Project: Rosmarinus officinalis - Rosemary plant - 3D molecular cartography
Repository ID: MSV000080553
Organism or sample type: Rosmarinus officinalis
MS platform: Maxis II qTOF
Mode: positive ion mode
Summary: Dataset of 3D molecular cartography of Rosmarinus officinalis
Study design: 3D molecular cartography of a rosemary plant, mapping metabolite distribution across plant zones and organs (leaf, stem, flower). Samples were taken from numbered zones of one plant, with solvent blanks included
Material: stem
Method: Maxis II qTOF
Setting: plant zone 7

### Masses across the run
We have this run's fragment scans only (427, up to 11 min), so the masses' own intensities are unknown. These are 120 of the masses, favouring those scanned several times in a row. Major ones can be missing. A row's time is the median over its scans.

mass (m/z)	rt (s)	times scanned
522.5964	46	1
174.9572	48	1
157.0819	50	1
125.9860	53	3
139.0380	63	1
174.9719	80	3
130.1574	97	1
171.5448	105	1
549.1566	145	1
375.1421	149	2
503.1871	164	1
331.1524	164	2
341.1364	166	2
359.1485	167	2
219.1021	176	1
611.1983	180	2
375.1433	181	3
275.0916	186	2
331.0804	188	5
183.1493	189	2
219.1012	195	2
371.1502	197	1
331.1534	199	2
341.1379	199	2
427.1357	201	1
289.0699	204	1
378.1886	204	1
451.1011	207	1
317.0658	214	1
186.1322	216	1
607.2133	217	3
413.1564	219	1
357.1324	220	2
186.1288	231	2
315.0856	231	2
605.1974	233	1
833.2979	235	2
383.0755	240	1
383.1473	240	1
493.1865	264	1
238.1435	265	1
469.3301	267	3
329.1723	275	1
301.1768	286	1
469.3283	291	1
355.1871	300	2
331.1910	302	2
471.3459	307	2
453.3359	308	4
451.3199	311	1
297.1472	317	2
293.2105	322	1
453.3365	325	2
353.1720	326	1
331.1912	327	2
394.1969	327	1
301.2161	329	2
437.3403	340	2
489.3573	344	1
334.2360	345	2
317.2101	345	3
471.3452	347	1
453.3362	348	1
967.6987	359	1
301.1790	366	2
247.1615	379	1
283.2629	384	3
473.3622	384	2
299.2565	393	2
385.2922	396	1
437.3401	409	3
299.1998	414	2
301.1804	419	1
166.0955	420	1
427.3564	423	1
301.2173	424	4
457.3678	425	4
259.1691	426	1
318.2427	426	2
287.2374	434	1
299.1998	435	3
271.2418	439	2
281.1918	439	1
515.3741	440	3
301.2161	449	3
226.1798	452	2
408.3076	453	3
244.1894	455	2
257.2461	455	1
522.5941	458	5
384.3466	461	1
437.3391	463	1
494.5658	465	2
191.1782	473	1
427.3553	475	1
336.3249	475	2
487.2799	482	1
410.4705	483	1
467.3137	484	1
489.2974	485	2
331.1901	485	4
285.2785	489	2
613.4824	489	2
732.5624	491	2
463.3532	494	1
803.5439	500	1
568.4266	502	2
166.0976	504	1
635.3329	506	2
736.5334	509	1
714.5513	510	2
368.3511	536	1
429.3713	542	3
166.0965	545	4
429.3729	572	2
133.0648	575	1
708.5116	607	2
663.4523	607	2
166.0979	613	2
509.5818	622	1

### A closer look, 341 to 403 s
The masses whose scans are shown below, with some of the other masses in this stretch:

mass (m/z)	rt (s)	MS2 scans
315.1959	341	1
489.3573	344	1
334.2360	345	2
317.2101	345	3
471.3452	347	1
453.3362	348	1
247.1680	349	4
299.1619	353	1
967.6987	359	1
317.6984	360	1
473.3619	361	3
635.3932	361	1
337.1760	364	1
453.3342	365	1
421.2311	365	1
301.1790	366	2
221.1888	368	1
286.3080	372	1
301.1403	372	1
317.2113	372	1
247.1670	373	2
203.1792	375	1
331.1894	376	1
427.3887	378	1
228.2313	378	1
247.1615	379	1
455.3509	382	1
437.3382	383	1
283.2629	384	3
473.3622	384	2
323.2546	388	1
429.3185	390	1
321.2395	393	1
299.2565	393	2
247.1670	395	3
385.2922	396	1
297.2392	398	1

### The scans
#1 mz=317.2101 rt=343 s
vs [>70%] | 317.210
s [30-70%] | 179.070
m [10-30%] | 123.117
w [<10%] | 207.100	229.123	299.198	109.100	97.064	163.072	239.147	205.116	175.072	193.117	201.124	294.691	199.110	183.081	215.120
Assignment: Mass differences fit H2O to 299.198. Ion C20H29O3+, likely [M+H]+ of C20H28O3; structure open.

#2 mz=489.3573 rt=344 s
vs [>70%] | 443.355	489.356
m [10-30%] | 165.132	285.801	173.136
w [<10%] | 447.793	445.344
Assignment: Ion formula probably C30H49O5+.

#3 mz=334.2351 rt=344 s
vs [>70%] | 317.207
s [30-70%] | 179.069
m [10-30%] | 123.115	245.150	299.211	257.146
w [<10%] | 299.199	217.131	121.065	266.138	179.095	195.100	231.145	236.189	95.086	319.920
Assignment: Appears at about the same time as scan 1, and the two masses fit one molecule, C20H28O3, as [M+H]+ there and [M+NH4]+ here. Without that clue: Mass differences fit NH3 to 317.207. Tentative formulas, best first: C18H33NNaO3+, score 0.19.

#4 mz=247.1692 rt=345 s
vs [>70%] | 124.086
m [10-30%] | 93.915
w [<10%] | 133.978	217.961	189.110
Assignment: The ion is C16H23O2+. This scan alone may not settle the call. Much of the strong signal is not assigned to this ion.

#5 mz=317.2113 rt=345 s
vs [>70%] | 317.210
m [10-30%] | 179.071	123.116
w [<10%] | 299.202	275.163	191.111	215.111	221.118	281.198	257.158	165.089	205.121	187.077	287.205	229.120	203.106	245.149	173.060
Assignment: Mass differences fit H2O to 299.202, C3H6 to 275.163. Fragments: 299.202 C20H27O2+, 275.163 C17H23O3+, 179.071 C10H11O3+, 123.116 C9H15+. Ion C20H29O3+, likely [M+H]+ of C20H28O3; structure open.
Chance of each structure for C20H28O3 [M+H]+:
  CC(C)c1cc2c(cc1O)C1(C)CCCC(C)(C)C1CC(=O)O2: 0.19
  COc1cc2c(cc1OC(C)=O)CCC1C(C)(C)CCCC21C: 0.04
  COc1ccc2c(c1OC(C)=O)CCC1C(C)(C)CCCC21C: 0.04
  other: 0.73

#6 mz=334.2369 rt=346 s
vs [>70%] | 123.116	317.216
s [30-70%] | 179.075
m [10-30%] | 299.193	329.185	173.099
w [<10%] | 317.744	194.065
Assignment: Appears at about the same time as scan 1, and the two masses fit one molecule, C20H28O3, as [M+H]+ there and [M+NH4]+ here. That would make the ion C20H32NO3+.

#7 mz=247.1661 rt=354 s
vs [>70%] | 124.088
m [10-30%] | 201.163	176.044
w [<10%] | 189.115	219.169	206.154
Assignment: Ion formula probably C12H19N6+. This scan alone may not settle the call.

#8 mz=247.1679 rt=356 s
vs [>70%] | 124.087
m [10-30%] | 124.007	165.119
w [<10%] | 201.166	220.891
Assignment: Ion formula probably C12H19N6+. This scan alone may not settle the call.

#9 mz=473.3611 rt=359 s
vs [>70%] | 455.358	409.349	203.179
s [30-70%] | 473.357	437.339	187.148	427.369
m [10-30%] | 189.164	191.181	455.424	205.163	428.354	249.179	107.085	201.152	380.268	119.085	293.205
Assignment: Mass differences fit 2 H2O to 437.339. Low-mass fragments fit 107.085 C8H11+.

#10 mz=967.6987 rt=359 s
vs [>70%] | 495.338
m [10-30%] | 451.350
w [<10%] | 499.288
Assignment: Ion formula probably C60H96NaO8+. This scan alone may not settle the call. Much of the strong signal is not assigned to this ion.

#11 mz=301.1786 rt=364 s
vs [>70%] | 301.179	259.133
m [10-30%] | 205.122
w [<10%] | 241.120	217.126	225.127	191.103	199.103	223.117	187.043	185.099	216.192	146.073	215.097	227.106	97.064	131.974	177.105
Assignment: Mass differences fit C3H6 to 259.133. Ion formula probably C19H25O3+. Likely class: Prenol lipids.
Chance of each structure for C19H24O3 [M+H]+:
  Sageone, CC(C)c1cc2c(c(O)c1O)C1=C(CC2)C(C)(C)CCC1=O: 0.39
  other: 0.61

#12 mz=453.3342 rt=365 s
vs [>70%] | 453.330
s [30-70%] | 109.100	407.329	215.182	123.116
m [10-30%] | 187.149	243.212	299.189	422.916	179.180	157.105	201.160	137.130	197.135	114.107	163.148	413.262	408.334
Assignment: Mass differences fit CH2O2 to 407.329. Low-mass fragments fit 163.148 C12H19+.

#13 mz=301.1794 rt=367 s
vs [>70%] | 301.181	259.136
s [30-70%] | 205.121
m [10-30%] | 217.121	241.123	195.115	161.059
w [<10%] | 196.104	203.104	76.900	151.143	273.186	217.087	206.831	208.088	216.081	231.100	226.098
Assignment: Ion formula probably C19H25O3+. This scan alone may not settle the call.

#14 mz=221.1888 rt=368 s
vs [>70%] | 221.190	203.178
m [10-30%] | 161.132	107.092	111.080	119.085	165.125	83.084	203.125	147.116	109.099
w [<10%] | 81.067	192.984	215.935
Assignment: The ion is C15H25O+.
Chance of each structure for C15H24O [M+H]+:
  b-Caryophyllene oxide, C=C1CCC2OC2(C)CCC2C1CC2(C)C: 0.12
  Nootkatol, C=C(C)C1CCC2=CC(O)CC(C)C2(C)C1: 0.05
  other: 0.83

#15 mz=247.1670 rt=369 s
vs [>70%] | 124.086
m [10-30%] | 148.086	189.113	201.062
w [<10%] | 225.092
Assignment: Ion formula probably C12H19N6+. This scan alone may not settle the call.

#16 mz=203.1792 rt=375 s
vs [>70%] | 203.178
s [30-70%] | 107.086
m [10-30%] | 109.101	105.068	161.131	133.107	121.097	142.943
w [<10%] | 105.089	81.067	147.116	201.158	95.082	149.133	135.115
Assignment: The ion is C15H23+. This scan alone may not settle the call.

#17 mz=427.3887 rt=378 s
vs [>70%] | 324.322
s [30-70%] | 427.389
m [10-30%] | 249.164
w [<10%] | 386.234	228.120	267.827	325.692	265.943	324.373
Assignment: The ion is C25H51N2O3+. This scan alone may not settle the call. Much of the strong signal is not assigned to this ion.

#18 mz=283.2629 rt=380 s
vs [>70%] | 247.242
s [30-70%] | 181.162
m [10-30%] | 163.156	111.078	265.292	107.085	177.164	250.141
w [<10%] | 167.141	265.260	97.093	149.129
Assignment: Mass differences fit 2 H2O to 247.242. Assigned product ions: 247.242 C18H31+, 107.085 C8H11+. Ion C18H35O2+, likely [M+H]+ of C18H34O2; structure open. Much of the strong signal is not assigned to this ion.

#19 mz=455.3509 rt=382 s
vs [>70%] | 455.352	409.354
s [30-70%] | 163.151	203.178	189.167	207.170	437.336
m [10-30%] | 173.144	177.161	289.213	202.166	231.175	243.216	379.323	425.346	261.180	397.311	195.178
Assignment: The ion is C30H47O3+. Much of the strong signal is not assigned to this ion.

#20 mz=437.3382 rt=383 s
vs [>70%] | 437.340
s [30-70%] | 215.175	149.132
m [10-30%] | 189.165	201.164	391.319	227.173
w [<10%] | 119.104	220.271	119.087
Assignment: Ion formula probably C30H45O2+. This scan alone may not settle the call.

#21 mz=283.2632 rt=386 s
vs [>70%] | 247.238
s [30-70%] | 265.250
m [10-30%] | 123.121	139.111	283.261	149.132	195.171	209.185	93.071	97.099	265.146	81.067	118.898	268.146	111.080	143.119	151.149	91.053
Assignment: Ion C18H35O2+, likely [M+H]+ of C18H34O2; structure open. Much of the strong signal is not assigned to this ion.

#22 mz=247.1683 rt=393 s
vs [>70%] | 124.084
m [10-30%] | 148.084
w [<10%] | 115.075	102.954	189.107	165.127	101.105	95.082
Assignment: Ion formula probably C12H19N6+. This scan alone may not settle the call. Much of the strong signal is not assigned to this ion.

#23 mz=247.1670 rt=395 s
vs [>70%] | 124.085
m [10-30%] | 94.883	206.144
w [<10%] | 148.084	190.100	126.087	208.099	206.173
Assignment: Ion formula probably C12H19N6+. This scan alone may not settle the call. Much of the strong signal is not assigned to this ion.

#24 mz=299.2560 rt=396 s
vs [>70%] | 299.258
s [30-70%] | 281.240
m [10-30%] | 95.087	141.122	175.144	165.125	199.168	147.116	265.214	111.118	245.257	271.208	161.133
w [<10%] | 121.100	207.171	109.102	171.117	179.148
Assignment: The ion is C18H35O3+. This scan alone may not settle the call.

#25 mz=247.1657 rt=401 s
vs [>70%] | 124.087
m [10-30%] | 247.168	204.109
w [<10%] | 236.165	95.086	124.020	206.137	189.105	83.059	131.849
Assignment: The ion is C12H19N6+.

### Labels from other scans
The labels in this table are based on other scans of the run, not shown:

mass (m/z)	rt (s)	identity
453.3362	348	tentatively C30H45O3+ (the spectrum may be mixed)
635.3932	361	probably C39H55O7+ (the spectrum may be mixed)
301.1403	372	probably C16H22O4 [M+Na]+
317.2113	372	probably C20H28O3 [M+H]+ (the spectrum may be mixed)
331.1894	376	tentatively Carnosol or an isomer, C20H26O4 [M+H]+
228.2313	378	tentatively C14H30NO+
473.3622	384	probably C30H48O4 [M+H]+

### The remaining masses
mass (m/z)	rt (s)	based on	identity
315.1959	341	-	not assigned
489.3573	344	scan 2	tentatively C30H49O5+
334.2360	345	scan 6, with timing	probably [M+NH4]+ of the molecule that gives 317.2101 (C20H28O3)
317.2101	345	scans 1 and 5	probably C20H28O3 [M+H]+
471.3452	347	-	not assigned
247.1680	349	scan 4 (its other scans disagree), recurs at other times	probably C16H23O2+ (the spectrum may be mixed) (perhaps background, or a peak's tail)
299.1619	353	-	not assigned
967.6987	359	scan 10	tentatively C60H96NaO8+ (the spectrum may be mixed)
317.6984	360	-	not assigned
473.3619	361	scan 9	not assigned
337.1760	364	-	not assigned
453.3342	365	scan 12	not assigned
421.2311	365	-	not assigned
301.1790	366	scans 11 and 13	tentatively C19H25O3+
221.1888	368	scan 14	C15H25O+
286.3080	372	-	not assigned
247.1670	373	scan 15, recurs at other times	tentatively C12H19N6+ (perhaps background, or a peak's tail)
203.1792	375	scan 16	probably C15H23+
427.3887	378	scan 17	probably C25H51N2O3+ (the spectrum may be mixed)
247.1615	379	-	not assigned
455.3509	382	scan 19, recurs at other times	probably C30H47O3+ (the spectrum may be mixed) (perhaps background, or a peak's tail)
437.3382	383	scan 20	tentatively C30H45O2+
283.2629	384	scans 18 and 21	probably C18H34O2 [M+H]+ (the spectrum may be mixed)
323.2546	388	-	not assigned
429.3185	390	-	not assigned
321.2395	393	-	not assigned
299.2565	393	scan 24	probably C18H35O3+
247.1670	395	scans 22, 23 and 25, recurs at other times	tentatively C12H19N6+ (the spectrum may be mixed) (perhaps background, or a peak's tail)
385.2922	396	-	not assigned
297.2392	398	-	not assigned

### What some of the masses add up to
- At 345 s, 2 masses probably come from one molecule, C20H28O3: 317.2101 [M+H]+ and 334.2360 [M+NH4]+.